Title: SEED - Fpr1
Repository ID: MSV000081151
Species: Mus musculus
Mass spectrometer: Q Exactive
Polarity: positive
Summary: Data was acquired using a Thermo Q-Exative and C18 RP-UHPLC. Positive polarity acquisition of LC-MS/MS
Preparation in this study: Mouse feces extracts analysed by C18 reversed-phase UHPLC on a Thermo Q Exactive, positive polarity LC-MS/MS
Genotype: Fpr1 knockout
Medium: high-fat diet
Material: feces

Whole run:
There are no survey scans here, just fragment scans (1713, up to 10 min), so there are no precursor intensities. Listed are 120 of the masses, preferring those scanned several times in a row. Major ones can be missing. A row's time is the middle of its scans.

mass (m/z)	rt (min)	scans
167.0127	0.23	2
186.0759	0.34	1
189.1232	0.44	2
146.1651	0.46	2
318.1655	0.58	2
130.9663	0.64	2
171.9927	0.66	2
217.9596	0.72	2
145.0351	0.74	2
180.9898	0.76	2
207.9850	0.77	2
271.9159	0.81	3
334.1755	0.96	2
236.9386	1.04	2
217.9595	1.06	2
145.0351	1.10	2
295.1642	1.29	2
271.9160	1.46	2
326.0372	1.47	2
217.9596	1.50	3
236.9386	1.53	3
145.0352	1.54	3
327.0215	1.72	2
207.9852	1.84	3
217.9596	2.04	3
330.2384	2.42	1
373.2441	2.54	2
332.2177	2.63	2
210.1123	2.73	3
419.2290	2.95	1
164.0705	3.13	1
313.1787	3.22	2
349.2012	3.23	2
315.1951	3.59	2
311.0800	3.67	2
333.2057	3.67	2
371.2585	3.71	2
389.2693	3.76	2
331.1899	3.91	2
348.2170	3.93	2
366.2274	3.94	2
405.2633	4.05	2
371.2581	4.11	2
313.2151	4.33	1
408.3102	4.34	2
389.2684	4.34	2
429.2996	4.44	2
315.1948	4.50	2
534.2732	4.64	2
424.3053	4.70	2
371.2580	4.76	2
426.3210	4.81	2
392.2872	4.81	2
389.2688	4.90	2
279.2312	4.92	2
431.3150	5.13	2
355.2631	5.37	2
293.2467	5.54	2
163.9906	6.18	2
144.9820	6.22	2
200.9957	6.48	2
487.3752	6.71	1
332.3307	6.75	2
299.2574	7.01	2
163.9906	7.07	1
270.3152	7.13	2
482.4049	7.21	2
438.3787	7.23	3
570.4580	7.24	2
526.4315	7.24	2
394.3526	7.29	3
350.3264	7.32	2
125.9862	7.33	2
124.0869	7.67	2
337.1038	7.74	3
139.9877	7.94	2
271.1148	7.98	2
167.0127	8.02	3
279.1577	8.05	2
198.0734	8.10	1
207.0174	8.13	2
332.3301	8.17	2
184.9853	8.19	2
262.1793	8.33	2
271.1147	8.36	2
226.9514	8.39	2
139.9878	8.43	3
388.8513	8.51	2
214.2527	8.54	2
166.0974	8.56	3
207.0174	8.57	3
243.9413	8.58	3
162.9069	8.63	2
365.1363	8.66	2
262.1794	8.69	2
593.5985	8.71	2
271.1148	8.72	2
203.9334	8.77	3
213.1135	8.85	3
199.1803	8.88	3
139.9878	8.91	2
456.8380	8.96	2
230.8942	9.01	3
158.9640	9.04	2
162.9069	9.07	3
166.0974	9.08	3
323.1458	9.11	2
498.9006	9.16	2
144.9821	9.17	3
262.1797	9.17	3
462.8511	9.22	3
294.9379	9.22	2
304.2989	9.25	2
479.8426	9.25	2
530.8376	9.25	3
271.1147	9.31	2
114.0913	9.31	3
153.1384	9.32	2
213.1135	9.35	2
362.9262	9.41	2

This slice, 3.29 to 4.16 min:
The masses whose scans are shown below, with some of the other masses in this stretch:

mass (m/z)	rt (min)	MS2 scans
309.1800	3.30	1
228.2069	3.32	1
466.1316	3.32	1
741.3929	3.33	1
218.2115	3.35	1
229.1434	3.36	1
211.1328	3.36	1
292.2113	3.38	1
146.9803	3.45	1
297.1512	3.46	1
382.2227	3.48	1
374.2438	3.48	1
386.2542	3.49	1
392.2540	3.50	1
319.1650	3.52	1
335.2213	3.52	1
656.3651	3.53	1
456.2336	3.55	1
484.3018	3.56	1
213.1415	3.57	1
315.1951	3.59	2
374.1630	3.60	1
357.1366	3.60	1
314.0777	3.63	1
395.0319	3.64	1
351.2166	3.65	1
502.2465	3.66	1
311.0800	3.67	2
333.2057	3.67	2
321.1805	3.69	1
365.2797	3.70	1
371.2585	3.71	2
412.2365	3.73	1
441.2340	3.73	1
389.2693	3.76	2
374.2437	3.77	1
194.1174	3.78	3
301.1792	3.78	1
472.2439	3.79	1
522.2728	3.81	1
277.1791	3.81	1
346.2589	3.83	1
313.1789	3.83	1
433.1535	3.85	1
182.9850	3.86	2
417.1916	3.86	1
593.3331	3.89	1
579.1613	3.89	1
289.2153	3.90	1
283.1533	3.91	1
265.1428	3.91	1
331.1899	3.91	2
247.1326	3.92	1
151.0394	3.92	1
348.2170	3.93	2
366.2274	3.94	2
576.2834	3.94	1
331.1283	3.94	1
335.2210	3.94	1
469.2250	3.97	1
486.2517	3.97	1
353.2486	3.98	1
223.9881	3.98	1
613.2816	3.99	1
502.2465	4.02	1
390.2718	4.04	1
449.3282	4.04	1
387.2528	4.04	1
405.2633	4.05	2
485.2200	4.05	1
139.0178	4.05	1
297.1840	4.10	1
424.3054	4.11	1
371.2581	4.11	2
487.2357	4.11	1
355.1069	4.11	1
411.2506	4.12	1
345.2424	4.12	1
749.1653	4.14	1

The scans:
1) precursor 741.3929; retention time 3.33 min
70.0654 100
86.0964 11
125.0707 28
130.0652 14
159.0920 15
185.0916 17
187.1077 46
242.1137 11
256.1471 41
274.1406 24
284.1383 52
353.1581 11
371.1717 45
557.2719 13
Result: C36H53N8O9+; most likely C36H52N8O9 as [M+H]+. No structure assigned. Estimated probability 0.98. Class: Polypeptides.
Annotated peaks: m/z 70.0654 C4H8N+ | m/z 86.0964 C5H12N+ | m/z 125.0707 C6H9N2O+ | m/z 130.0652 C9H8N+ | m/z 159.0920 C10H11N2+ | m/z 185.0916 C8H13N2O3+ | m/z 187.1077 C8H15N2O3+ | m/z 242.1137 C10H16N3O4+ | m/z 557.2719 C27H37N6O7+ loss of C9H16N2O2

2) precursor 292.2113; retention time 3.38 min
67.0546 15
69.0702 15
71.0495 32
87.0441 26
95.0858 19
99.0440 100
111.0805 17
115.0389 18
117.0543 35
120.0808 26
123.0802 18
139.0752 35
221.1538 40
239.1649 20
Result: Composition C14H30NO5+; not identified further. Estimated probability 1.00.
Annotated peaks: m/z 67.0546 C5H7+ | m/z 69.0702 C5H9+ | m/z 71.0495 C4H7O+ | m/z 87.0441 C4H7O2+ | m/z 95.0858 C7H11+ | m/z 99.0440 C5H7O2+ | m/z 111.0805 C7H11O+ | m/z 115.0389 C5H7O3+ | m/z 117.0543 C5H9O3+ loss of C9H21NO2 | m/z 123.0802 C8H11O+ | m/z 139.0752 C8H11O2+ | m/z 221.1538 C14H21O2+ | m/z 239.1649 C14H23O3+ loss of 2 H2O + NH3

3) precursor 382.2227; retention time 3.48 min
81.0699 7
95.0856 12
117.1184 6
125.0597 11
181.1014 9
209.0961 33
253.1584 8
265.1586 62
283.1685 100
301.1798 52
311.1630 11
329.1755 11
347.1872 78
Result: C20H32NO6+; most likely C20H28O6 as [M+NH4]+. No structure assigned. Estimated probability 0.92. Class: Prenol lipids.
Annotated peaks: m/z 81.0699 C6H9+ | m/z 95.0856 C7H11+ | m/z 125.0597 C7H9O2+ | m/z 181.1014 C14H13+ | m/z 209.0961 C15H13O+ | m/z 253.1584 C18H21O+ | m/z 265.1586 C19H21O+ | m/z 283.1685 C19H23O2+ | m/z 301.1798 C19H25O3+ | m/z 311.1630 C20H23O3+ | m/z 329.1755 C20H25O4+ loss of 2 H2O + NH3

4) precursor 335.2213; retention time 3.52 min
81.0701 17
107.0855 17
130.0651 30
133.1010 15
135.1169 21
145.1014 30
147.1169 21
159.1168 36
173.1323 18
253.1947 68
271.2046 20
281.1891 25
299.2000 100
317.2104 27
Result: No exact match. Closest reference: 12-Ketolithocholic acid, CC(CCC(=O)O)C1CCC2C3CCC4CC(O)CCC4(C)C3CC(=O)C12C ([M+H]+ 391.2843), shifted by -56.0626 (-C4H8). Formula C20H30O4, [M+H]+. The scaffold is a hypothesis.
Annotated peaks: m/z 81.0701 C6H9+ | m/z 107.0855 C8H11+ | m/z 133.1010 C10H13+ | m/z 135.1169 C10H15+ | m/z 145.1014 C11H13+ loss of C9H18O4 | m/z 147.1169 C11H15+ loss of C9H16O4 | m/z 159.1168 C12H15+ loss of C8H16O4 | m/z 173.1323 C13H17+ loss of C7H14O4 | m/z 253.1947 C19H25+ | m/z 271.2046 C19H27O+ loss of CH2O2 + H2O | m/z 281.1891 C20H25O+ loss of 3 H2O | m/z 299.2000 C20H27O2+ loss of 2 H2O | m/z 317.2104 C20H29O3+ loss of H2O

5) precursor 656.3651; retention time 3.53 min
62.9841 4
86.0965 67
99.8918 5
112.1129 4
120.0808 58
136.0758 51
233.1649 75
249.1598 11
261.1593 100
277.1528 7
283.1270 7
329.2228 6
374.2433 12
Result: C34H50N5O8+; most likely C34H49N5O8 as [M+H]+. No structure assigned. Estimated probability 0.98.
Annotated peaks: m/z 86.0965 C5H12N+ | m/z 112.1129 C7H14N+ | m/z 120.0808 C8H10N+ | m/z 136.0758 C8H10NO+ | m/z 233.1649 C14H21N2O+ | m/z 249.1598 C14H21N2O2+ | m/z 261.1593 C15H21N2O2+ | m/z 329.2228 C20H29N2O2+ | m/z 374.2433 C21H32N3O3+
Structure candidates for C34H49N5O8 [M+H]+, most likely first: CC(C)CC(NC(=O)C(N)Cc1ccccc1)C(=O)NC(CC(C)C)C(=O)NC(Cc1ccc(O)cc1)C(=O)NC(C(=O)O)C(C)O (in silico) 0.11 | not listed 0.89

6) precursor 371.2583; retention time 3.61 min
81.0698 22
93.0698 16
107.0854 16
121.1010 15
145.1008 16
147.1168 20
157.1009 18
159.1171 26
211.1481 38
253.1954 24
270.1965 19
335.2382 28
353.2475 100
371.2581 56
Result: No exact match. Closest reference: 3a,4b,7a-trihydroxy-5b-cholanoic acid, CC(CCC(=O)O)C1CCC2C3C(O)CC4C(O)C(O)CCC4(C)C3CCC12C ([M+H-2H2O]+ 373.2737), shifted by -2.0157 (-H2). Ion formula C24H35O3+. The link is tentative.
Annotated peaks: m/z 93.0698 C7H9+ | m/z 107.0854 C8H11+ | m/z 121.1010 C9H13+ | m/z 145.1008 C11H13+ | m/z 147.1168 C11H15+ | m/z 157.1009 C12H13+ | m/z 159.1171 C12H15+ | m/z 211.1481 C16H19+ loss of C8H16O3 | m/z 253.1954 C19H25+ loss of C5H10O3 | m/z 335.2382 C24H31O+ loss of 2 H2O | m/z 353.2475 C24H33O2+ loss of H2O | m/z 371.2581 precursor

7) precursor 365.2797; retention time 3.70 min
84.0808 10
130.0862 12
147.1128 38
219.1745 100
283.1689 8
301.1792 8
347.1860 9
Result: C21H37N2O3+; most likely C21H36N2O3 as [M+H]+. No structure assigned. Estimated probability 0.96.
Annotated peaks: m/z 84.0808 C5H10N+ | m/z 130.0862 C6H12NO2+ | m/z 147.1128 C6H15N2O2+ | m/z 219.1745 C15H23O+ loss of C6H14N2O2
Structure candidates for C21H36N2O3 [M+H]+, most likely first: CC(C)(C)c1cc(CNCCCCC(N)C(=O)O)cc(C(C)(C)C)c1O (in silico) 0.20 | not listed 0.80

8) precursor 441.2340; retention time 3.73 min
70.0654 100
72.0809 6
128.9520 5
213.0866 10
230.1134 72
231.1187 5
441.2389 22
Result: C20H33N4O7+; most likely C20H32N4O7 as [M+H]+. No structure assigned. Estimated probability 0.98.
Annotated peaks: m/z 70.0654 C4H8N+ | m/z 72.0809 C4H10N+ | m/z 213.0866 C9H13N2O4+ | m/z 230.1134 C9H16N3O4+ | m/z 441.2389 precursor

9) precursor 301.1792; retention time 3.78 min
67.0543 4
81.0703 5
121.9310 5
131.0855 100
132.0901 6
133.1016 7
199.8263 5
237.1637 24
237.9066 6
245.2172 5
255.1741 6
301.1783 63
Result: Ion formula probably C19H25O3+. May be an in-source fragment. Estimated probability 0.87.
Annotated peaks: m/z 67.0543 C5H7+ | m/z 81.0703 C6H9+ | m/z 131.0855 C10H11+ loss of C9H14O3 | m/z 133.1016 C10H13+ loss of C9H12O3 | m/z 237.1637 C18H21+ loss of CH2O2 + H2O | m/z 255.1741 C18H23O+ loss of CH2O2 | m/z 301.1783 precursor

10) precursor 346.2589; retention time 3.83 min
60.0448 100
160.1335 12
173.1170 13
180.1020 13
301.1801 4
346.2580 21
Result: Composition C18H36NO5+; not identified further. A better scan would help confirm this. Estimated probability 0.94.
Annotated peaks: m/z 160.1335 C8H18NO2+ loss of C10H18O3 | m/z 173.1170 C9H17O3+ loss of C9H19NO2 | m/z 180.1020 C10H14NO2+ | m/z 346.2580 precursor

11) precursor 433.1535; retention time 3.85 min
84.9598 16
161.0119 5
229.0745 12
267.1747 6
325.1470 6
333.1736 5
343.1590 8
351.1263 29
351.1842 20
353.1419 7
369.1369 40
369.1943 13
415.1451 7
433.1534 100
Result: Neutral losses: CH2O2 + H2O to 369.1369.

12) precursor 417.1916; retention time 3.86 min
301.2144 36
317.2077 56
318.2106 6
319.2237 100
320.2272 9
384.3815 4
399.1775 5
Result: C18H34NaO7S+; most likely C18H34O7S as [M+Na]+. No structure assigned. Another ion of the same compound would help confirm this. Estimated probability 0.76.
Annotated peaks: m/z 319.2237 C18H32NaO3+ loss of H2O4S

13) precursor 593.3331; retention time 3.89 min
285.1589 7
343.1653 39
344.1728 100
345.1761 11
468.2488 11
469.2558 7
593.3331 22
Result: C33H45N4O6+; most likely C33H44N4O6 as [M+H]+. No structure assigned. Estimated probability 0.74. Class: Tetrapyrroles and derivatives.
Annotated peaks: m/z 285.1589 C17H21N2O2+ | m/z 343.1653 C19H23N2O4+ | m/z 344.1728 C19H24N2O4+• | m/z 468.2488 C26H34N3O5+ loss of C7H11NO | m/z 593.3331 precursor
Structure candidates for C33H44N4O6 [M+H]+, most likely first: CCC1=C(C)C(Cc2[nH]c(C=C3N=C(CC4NC(=O)C(C)C4CC)C(C)=C3CCC(=O)O)c(CCC(=O)O)c2C)NC1=O (in silico) 0.16 | not listed 0.84

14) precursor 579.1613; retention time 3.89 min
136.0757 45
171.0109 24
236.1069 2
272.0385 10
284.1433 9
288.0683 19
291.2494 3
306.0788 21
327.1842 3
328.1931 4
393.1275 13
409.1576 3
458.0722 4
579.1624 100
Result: Composition C30H31N2O6S2+; not identified further. Estimated probability 0.93. Class: Benzene and substituted derivatives.
Annotated peaks: m/z 136.0757 C8H10NO+ | m/z 171.0109 C7H7O3S+ | m/z 236.1069 C16H14NO+ | m/z 284.1433 C21H18N+ | m/z 288.0683 C15H14NO3S+ | m/z 306.0788 C15H16NO4S+ | m/z 393.1275 C22H21N2O3S+ loss of C8H10O3S | m/z 409.1576 C23H25N2O3S+ loss of C7H6O3S | m/z 458.0722 C22H20NO6S2+ loss of C8H11N | m/z 579.1624 precursor

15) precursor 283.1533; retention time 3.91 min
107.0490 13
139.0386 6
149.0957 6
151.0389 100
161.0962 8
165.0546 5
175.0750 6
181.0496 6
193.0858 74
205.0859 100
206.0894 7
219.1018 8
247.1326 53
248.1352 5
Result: C15H23O5+; most likely C15H22O5 as [M+H]+. No structure assigned. Estimated probability 0.88.
Annotated peaks: m/z 107.0490 C7H7O+ loss of C8H16O4 | m/z 139.0386 C7H7O3+ loss of C8H16O2 | m/z 149.0957 C10H13O+ loss of C5H10O4 | m/z 151.0389 C8H7O3+ loss of C7H16O2 | m/z 161.0962 C11H13O+ loss of C4H10O4 | m/z 165.0546 C9H9O3+ loss of C6H14O2 | m/z 181.0496 C9H9O4+ loss of C6H14O | m/z 193.0858 C11H13O3+ loss of C4H10O2 | m/z 205.0859 C12H13O3+ | m/z 219.1018 C13H15O3+ | m/z 247.1326 C15H19O3+ loss of 2 H2O

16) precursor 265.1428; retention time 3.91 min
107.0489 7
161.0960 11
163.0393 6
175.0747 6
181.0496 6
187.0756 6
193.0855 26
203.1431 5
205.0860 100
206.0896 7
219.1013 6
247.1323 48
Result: Comes out with scan 15, and the two masses fit one molecule, C15H22O5, as [M+H]+ there and [M+H-H2O]+ here. That would make the ion C15H21O4+.
Annotated peaks: m/z 107.0489 C7H7O+ loss of C8H14O3 | m/z 161.0960 C11H13O+ loss of C4H8O3 | m/z 163.0393 C9H7O3+ loss of C6H14O | m/z 175.0747 C11H11O2+ loss of C4H10O2 | m/z 181.0496 C9H9O4+ loss of C6H12 | m/z 187.0756 C12H11O2+ | m/z 193.0855 C11H13O3+ loss of C4H8O | m/z 203.1431 C14H19O+ loss of CH2O3 | m/z 205.0860 C12H13O3+ loss of C3H8O | m/z 219.1013 C13H15O3+ loss of C2H6O | m/z 247.1323 C15H19O3+ loss of H2O

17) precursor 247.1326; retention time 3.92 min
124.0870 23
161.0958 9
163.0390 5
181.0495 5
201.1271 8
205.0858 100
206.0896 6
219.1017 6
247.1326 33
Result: Comes out with scan 15, and the two masses fit one molecule, C15H22O5, as [M+H]+ there and [M+H-2H2O]+ here. That would make the ion C15H19O3+.
Annotated peaks: m/z 161.0958 C11H13O+ loss of C4H6O2 | m/z 163.0390 C9H7O3+ loss of C6H12 | m/z 201.1271 C14H17O+ loss of CH2O2 | m/z 205.0858 C12H13O3+ loss of C3H6 | m/z 219.1017 C13H15O3+ loss of C2H4 | m/z 247.1326 precursor

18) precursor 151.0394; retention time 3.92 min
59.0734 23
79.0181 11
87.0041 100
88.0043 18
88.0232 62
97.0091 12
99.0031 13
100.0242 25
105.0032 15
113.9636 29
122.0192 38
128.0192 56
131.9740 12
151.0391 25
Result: Composition C8H7O3+; not identified further. May be an in-source fragment. Some main peaks are unassigned, so the spectrum may be mixed.

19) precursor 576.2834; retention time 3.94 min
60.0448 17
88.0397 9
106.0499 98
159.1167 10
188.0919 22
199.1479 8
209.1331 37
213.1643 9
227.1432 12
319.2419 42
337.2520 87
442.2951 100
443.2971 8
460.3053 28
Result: C27H46NO10S+; most likely C27H45NO10S as [M+H]+. No structure assigned. Estimated probability 0.98. Class: Steroids and steroid derivatives.
Annotated peaks: m/z 60.0448 C2H6NO+ | m/z 88.0397 C3H6NO2+ | m/z 106.0499 C3H8NO3+ | m/z 159.1167 C12H15+ | m/z 188.0919 C8H14NO4+ | m/z 199.1479 C15H19+ | m/z 209.1331 C16H17+ | m/z 213.1643 C16H21+ | m/z 227.1432 C16H19O+ | m/z 319.2419 C24H31+ | m/z 337.2520 C24H33O+
Structure candidates for C27H45NO10S [M+H]+, most likely first: CC(CCC(=O)NC(CO)C(=O)O)C1CCC2C3C(O)CC4CC(OS(=O)(=O)O)CCC4(C)C3CC(O)C12C (in silico) 0.07 | CC(CCC(=O)NC(CO)C(=O)O)C1CCC2C3C(OS(=O)(=O)O)CC4CC(O)CCC4(C)C3CC(O)C12C (in silico) 0.03 | not listed 0.90

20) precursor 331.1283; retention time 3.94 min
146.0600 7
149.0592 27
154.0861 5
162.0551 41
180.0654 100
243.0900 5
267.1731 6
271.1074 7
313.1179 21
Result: C17H19N2O5+; most likely C17H18N2O5 as [M+H]+. No structure assigned. Estimated probability 0.83.
Annotated peaks: m/z 146.0600 C9H8NO+ loss of C8H11NO4 | m/z 149.0592 C9H9O2+ loss of C8H10N2O3 | m/z 154.0861 C8H12NO2+ loss of C9H7NO3 | m/z 162.0551 C9H8NO2+ loss of C8H11NO3 | m/z 180.0654 C9H10NO3+ loss of C8H9NO2 | m/z 271.1074 C15H15N2O3+ loss of C2H4O2 | m/z 313.1179 C17H17N2O4+ loss of H2O

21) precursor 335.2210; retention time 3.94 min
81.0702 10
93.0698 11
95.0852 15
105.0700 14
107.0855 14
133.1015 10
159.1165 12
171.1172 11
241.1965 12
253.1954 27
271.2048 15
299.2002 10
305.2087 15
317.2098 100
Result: C20H31O4+; most likely C20H30O4 as [M+H]+. No structure assigned. Estimated probability 0.82.
Annotated peaks: m/z 81.0702 C6H9+ | m/z 93.0698 C7H9+ | m/z 95.0852 C7H11+ | m/z 105.0700 C8H9+ | m/z 107.0855 C8H11+ | m/z 133.1015 C10H13+ | m/z 159.1165 C12H15+ loss of C8H16O4 | m/z 171.1172 C13H15+ loss of C7H16O4 | m/z 253.1954 C19H25+ | m/z 271.2048 C19H27O+ loss of CH2O2 + H2O | m/z 299.2002 C20H27O2+ loss of 2 H2O | m/z 317.2098 C20H29O3+ loss of H2O
Structure candidates for C20H30O4 [M+H]+, most likely first: CC1(CO)C(=O)CCC2(C)C3CCC4CC3(CCC12)CC4C(=O)O 0.07 | CC12CCC3(O)C(CCC4C(C)(C(=O)O)CCCC43C)(CC1=O)C2 0.07 | C=CC1(C)CC(O)C2(CCC3C(C)(C(=O)O)CCCC3(C)C2=O)C1 0.05 | Cassaic acid, CC1C(=CC(=O)O)CCC2C1C(=O)CC1C(C)(C)C(O)CCC21C 0.05 | not listed 0.76

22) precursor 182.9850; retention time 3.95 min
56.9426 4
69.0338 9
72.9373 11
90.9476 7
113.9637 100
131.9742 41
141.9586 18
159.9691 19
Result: Reads as inorganic or metal-containing ion. Estimated probability 0.80.

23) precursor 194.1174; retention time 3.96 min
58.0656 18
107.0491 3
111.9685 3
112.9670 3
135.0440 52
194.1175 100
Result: Tentatively (4-carboxyphenyl)methyl-trimethylazanium, C[N+](C)(C)Cc1ccc(C(=O)O)cc1 (C11H16NO2, [M]+). Estimated probability 0.58.
Annotated peaks: m/z 58.0656 C3H8N+ loss of C8H8O2 | m/z 107.0491 C7H7O+ loss of C4H9NO | m/z 135.0440 C8H7O2+ loss of C3H9N | m/z 194.1175 precursor
Structure candidates for C11H16NO2 [M]+, most likely first: (4-carboxyphenyl)methyl-trimethylazanium, C[N+](C)(C)Cc1ccc(C(=O)O)cc1 0.58 | (3-carboxyphenyl)methyl-trimethylazanium, C[N+](C)(C)Cc1cccc(C(=O)O)c1 0.06 | not listed 0.36

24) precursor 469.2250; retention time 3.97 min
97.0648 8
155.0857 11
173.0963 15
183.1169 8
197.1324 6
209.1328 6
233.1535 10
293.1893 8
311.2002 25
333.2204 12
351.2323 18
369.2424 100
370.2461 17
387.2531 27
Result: Ion formula probably C24H37O7S+. Another ion of the same compound would help confirm this. Estimated probability 0.57.
Annotated peaks: m/z 97.0648 C6H9O+ | m/z 155.0857 C12H11+ | m/z 173.0963 C12H13O+ | m/z 183.1169 C14H15+ | m/z 197.1324 C15H17+ | m/z 209.1328 C16H17+ | m/z 233.1535 C15H21O2+ | m/z 293.1893 C21H25O+ | m/z 311.2002 C21H27O2+ | m/z 369.2424 C24H33O3+ | m/z 387.2531 C24H35O4+ loss of H2O3S

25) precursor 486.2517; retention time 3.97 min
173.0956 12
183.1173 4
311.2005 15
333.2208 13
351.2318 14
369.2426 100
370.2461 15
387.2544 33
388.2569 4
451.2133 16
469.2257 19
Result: Ion formula probably C24H40NO7S+. A better scan would help confirm this.

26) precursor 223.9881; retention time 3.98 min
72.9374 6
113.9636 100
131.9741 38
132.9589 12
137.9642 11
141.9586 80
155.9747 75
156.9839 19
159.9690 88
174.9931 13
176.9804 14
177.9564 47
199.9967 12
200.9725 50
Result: Reads as inorganic or metal-containing ion. Estimated probability 0.80.

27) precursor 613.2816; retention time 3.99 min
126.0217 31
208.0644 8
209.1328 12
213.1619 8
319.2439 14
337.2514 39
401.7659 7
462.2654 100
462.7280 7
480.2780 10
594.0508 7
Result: Tentatively 3-Sulfocholyltaurine, CC(CCC(=O)NCCS(=O)(=O)O)C1CCC2C3C(O)CC4CC(OS(=O)(=O)O)CCC4(C)C3CC(O)C12C or a related isomer (C26H45NO10S2, [M+NH4]+). Estimated probability 0.52.
Annotated peaks: m/z 126.0217 C2H8NO3S+ | m/z 208.0644 C7H14NO4S+
Structure candidates for C26H45NO10S2 [M+NH4]+, most likely first: 3-Sulfocholyltaurine, CC(CCC(=O)NCCS(=O)(=O)O)C1CCC2C3C(O)CC4CC(OS(=O)(=O)O)CCC4(C)C3CC(O)C12C 0.28 | CC(CCC(=O)NCCS(=O)(=O)O)C1CCC2C3C(OS(=O)(=O)O)CC4CC(O)CCC4(C)C3CC(O)C12C 0.14 | CC(CCC(=O)NCCS(=O)(=O)O)C1CCC2C3C(O)CC4CC(O)CCC4(C)C3CC(OS(=O)(=O)O)C12C (in silico) 0.03 | not listed 0.55

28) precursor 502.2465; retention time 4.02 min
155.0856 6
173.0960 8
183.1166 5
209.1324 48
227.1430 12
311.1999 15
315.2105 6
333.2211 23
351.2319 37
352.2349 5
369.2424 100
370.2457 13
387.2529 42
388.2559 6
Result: C24H40NO8S+; most likely C24H36O8S as [M+NH4]+. No structure assigned.

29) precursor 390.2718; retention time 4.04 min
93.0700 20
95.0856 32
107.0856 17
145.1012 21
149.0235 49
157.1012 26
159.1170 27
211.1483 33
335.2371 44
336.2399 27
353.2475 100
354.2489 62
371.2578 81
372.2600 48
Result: [M+H-2H2O]+ of C24H40O6; probably CC(CCC(=O)O)C1CCC2C3C(O)C(O)C4CC(O)CCC4(C)C3CC(O)C12C or a near isomer. The selected precursor is its M+1 isotope peak. Estimated probability 0.77.

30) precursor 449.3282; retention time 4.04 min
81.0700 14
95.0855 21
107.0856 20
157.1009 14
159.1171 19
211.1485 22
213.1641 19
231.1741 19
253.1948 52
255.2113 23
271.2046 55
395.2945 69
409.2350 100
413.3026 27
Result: Composition C27H45O5+; not identified further. Estimated probability 1.00. Class: Steroids and steroid derivatives.
Annotated peaks: m/z 81.0700 C6H9+ | m/z 95.0855 C7H11+ | m/z 107.0856 C8H11+ | m/z 157.1009 C12H13+ | m/z 159.1171 C12H15+ | m/z 211.1485 C16H19+ | m/z 213.1641 C16H21+ | m/z 231.1741 C16H23O+ | m/z 255.2113 C19H27+ loss of C8H18O5 | m/z 271.2046 C19H27O+ loss of C8H18O4 | m/z 395.2945 C27H39O2+ loss of 3 H2O
Structure candidates, most likely first: CC(CCC(O)C(C)C1C(O)CC2C3C(O)CC4CC(O)CCC4(C)C3CCC21C)C(=O)O as [M+H-H2O]+ 0.17 | CC(CCC(O)C(C)C1CCC2C3C(O)CC4CC(O)CCC4(C)C3CC(O)C12C)C(=O)O as [M+H-H2O]+ 0.09 | CC1CCC(C(C)C2CCC3C4C(O)CC5CC(O)CCC5(C)C4CC(O)C23C)OC1=O as [M+H]+ 0.03 | CC(CCC(O)C(C)C(=O)O)C1C(O)CC2C3C(O)CC4CC(O)CCC4(C)C3CCC21C as [M+H-H2O]+ 0.03 | not listed 0.68

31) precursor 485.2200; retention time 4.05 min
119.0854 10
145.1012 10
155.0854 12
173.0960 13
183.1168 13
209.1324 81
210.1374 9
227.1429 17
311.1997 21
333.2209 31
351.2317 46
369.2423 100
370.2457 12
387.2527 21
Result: Elutes with scan 28, and the two masses fit one molecule, C24H36O8S, as [M+NH4]+ there and [M+H]+ here. That would make the ion C24H37O8S+.

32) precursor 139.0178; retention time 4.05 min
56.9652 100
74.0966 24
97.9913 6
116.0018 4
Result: Reads as inorganic or metal-containing ion. Estimated probability 0.80.

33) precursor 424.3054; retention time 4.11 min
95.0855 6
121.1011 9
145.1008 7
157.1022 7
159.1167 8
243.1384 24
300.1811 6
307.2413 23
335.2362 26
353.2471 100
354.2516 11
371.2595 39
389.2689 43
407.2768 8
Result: Likely 3-alpha-7-beta-12-keto, CC(CCC(=O)O)C1CCC2C3C(O)CC4CC(O)CCC4(C)C3CC(=O)C12C (C24H38O5, [M+NH4]+). Estimated probability 0.78.
Annotated peaks: m/z 95.0855 C7H11+ | m/z 121.1011 C9H13+ | m/z 145.1008 C11H13+ | m/z 157.1022 C12H13+ | m/z 159.1167 C12H15+ | m/z 300.1811 C15H26NO5+ loss of C9H16 | m/z 307.2413 C23H31+ | m/z 335.2362 C24H31O+ | m/z 353.2471 C24H33O2+ | m/z 371.2595 C24H35O3+ loss of 2 H2O + NH3 | m/z 389.2689 C24H37O4+ loss of H2O + NH3
Structure candidates for C24H38O5 [M+NH4]+, most likely first: 3-alpha-7-beta-12-keto, CC(CCC(=O)O)C1CCC2C3C(O)CC4CC(O)CCC4(C)C3CC(=O)C12C 0.78 | not listed 0.22

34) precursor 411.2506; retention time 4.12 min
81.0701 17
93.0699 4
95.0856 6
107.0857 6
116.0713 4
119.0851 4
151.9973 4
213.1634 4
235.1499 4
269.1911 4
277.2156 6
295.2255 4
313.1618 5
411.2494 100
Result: Ion formula probably C24H36NaO4+. Estimated probability 0.76.
Annotated peaks: m/z 81.0701 C6H9+ | m/z 93.0699 C7H9+ | m/z 95.0856 C7H11+ | m/z 107.0857 C8H11+ | m/z 119.0851 C9H11+ | m/z 213.1634 C16H21+ loss of C8H15NaO4 | m/z 269.1911 C19H25O+ loss of C5H11NaO3 | m/z 277.2156 C18H29O2+ loss of C6H7NaO2 | m/z 295.2255 C16H32NaO3+ loss of C8H4O | m/z 411.2494 precursor

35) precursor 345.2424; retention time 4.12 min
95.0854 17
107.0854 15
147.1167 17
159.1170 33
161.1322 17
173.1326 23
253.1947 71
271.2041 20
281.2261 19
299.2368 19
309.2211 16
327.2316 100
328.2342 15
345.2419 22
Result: Composition C22H33O3+; not identified further. Estimated probability 1.00.
Annotated peaks: m/z 95.0854 C7H11+ | m/z 107.0854 C8H11+ | m/z 147.1167 C11H15+ loss of C11H18O3 | m/z 159.1170 C12H15+ loss of C10H18O3 | m/z 161.1322 C12H17+ loss of C10H16O3 | m/z 173.1326 C13H17+ loss of C9H16O3 | m/z 253.1947 C19H25+ loss of C3H8O3 | m/z 281.2261 C21H29+ loss of CH2O2 + H2O | m/z 299.2368 C21H31O+ loss of CH2O2 | m/z 309.2211 C22H29O+ loss of 2 H2O | m/z 327.2316 C22H31O2+ loss of H2O | m/z 345.2419 precursor
Structure candidates, most likely first: Dinorhyocholic acid, CC(C(=O)O)C1CCC2C3C(O)C(O)C4CC(O)CCC4(C)C3CCC12C as [M+H-2H2O]+ 0.17 | CC1C(=O)OC2CC3C4CCC5CC6OC6CC5(C)C4CCC3(C)C21 as [M+H]+ 0.09 | CC1C(=O)OC2CC3C4CCC5CC(O)C(O)CC5(C)C4CCC3(C)C21 as [M+H-H2O]+ 0.07 | CC(C(=O)O)C1CCC2C3CC(=O)C45CC4CCC5(C)C3CCC12C as [M+H]+ 0.04 | CC1C(=O)OC2CC3C4CCC5CC(=O)CCC5(C)C4CCC3(C)C21 as [M+H]+ 0.04 | not listed 0.59

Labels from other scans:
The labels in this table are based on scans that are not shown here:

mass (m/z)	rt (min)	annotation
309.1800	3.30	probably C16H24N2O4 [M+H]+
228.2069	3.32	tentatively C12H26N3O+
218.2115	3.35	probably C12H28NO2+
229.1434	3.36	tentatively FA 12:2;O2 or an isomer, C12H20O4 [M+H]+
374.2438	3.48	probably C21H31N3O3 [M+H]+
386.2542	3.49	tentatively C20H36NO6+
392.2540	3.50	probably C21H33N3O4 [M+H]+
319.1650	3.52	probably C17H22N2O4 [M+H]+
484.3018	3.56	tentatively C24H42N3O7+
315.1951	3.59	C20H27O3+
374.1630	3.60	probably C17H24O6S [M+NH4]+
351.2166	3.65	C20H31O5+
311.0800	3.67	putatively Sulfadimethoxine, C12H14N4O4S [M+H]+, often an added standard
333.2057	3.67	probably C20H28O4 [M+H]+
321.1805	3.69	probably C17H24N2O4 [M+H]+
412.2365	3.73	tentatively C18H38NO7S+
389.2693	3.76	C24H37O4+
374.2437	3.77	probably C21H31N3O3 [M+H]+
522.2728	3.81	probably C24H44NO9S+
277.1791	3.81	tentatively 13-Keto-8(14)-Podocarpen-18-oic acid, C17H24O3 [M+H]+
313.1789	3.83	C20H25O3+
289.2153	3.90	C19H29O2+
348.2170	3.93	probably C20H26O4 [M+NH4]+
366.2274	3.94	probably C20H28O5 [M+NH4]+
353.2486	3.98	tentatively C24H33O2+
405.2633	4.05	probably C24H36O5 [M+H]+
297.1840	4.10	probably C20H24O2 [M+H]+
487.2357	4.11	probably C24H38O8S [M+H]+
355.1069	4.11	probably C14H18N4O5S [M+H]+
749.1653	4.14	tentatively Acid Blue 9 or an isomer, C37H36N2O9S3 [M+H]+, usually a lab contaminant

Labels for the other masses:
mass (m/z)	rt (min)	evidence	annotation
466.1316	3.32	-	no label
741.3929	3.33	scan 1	probably C36H52N8O9 [M+H]+
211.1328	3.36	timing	probably [M+H-H2O]+ of the molecule that gives 229.1434 (tentatively FA 12:2;O2 or an isomer)
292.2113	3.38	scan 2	C14H30NO5+
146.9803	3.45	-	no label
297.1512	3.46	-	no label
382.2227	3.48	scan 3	probably C20H28O6 [M+NH4]+
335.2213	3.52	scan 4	probably C20H30O4 [M+H]+
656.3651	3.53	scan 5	probably C34H49N5O8 [M+H]+
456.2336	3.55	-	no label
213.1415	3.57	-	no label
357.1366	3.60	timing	probably [M+H]+ of the molecule that gives 374.1630 (C17H24O6S)
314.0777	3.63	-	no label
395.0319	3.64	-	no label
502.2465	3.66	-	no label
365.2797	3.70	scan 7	probably C21H36N2O3 [M+H]+
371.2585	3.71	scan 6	C24H35O3+
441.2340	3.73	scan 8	probably C20H32N4O7 [M+H]+
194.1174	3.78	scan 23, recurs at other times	tentatively (4-carboxyphenyl)methyl-trimethylazanium, C11H16NO2 [M]+, usually a lab contaminant (perhaps background, or a peak's tail)
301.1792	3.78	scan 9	tentatively C19H25O3+
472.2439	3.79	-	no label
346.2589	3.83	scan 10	probably C18H36NO5+
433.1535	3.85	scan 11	no label
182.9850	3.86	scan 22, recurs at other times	probably an inorganic or metal-containing ion (perhaps background, or a peak's tail)
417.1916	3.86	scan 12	probably C18H34O7S [M+Na]+
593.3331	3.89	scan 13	probably C33H44N4O6 [M+H]+
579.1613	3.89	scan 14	C30H31N2O6S2+
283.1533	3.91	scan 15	probably C15H22O5 [M+H]+
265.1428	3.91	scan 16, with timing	probably [M+H-H2O]+ of the molecule that gives 283.1533 (C15H22O5)
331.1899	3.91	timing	probably [M+H-H2O]+ of the molecule that gives 366.2274 (C20H28O5)
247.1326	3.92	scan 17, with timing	probably [M+H-2H2O]+ of the molecule that gives 283.1533 (C15H22O5)
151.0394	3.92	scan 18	probably C8H7O3+ (the spectrum may be mixed)
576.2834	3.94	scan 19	probably C27H45NO10S [M+H]+
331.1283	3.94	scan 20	probably C17H18N2O5 [M+H]+
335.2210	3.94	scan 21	probably C20H30O4 [M+H]+
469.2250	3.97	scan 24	tentatively C24H37O7S+
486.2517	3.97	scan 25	tentatively C24H40NO7S+
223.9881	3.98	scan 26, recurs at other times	probably an inorganic or metal-containing ion (perhaps background, or a peak's tail)
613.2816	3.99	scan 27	tentatively 3-Sulfocholyltaurine or an isomer, C26H45NO10S2 [M+NH4]+
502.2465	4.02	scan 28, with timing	probably [M+NH4]+ of the molecule that gives 485.2200 (C24H36O8S)
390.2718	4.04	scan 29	perhaps an isotope peak of C24H37O4+
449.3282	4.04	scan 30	C27H45O5+
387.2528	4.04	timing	probably [M+H-H2O]+ of the molecule that gives 405.2633 (C24H36O5)
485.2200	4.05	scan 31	probably C24H36O8S [M+H]+
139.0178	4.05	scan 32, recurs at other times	probably an inorganic or metal-containing ion (perhaps background, or a peak's tail)
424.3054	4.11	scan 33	likely 3-alpha-7-beta-12-keto, C24H38O5 [M+NH4]+
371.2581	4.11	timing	probably [M+H-2H2O]+ of the molecule that gives 424.3054 (likely 3-alpha-7-beta-12-keto)
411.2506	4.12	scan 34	tentatively C24H36NaO4+
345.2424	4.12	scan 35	C22H33O3+

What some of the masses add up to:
- At 3.36 min, 2 masses probably come from one molecule, tentatively FA 12:2;O2 or an isomer (C12H20O4): 229.1434 [M+H]+ and 211.1328 [M+H-H2O]+.
- At 3.60 min, 2 masses probably come from one molecule, C17H24O6S: 374.1630 [M+NH4]+ and 357.1366 [M+H]+.
- At 3.91 min, 3 masses probably come from one molecule, C15H22O5: 283.1533 [M+H]+, 265.1428 [M+H-H2O]+ and 247.1326 [M+H-2H2O]+.
- At 3.94 min, 2 masses probably come from one molecule, C20H28O5: 366.2274 [M+NH4]+ and 331.1899 [M+H-H2O]+.
- At 4.05 min, 2 masses probably come from one molecule, C24H36O5: 405.2633 [M+H]+ and 387.2528 [M+H-H2O]+.
- At 4.05 min, 2 masses probably come from one molecule, C24H36O8S: 485.2200 [M+H]+ and 502.2465 [M+NH4]+.
- At 4.11 min, 2 masses probably come from one molecule, likely 3-alpha-7-beta-12-keto (C24H38O5): 424.3054 [M+NH4]+ and 371.2581 [M+H-2H2O]+.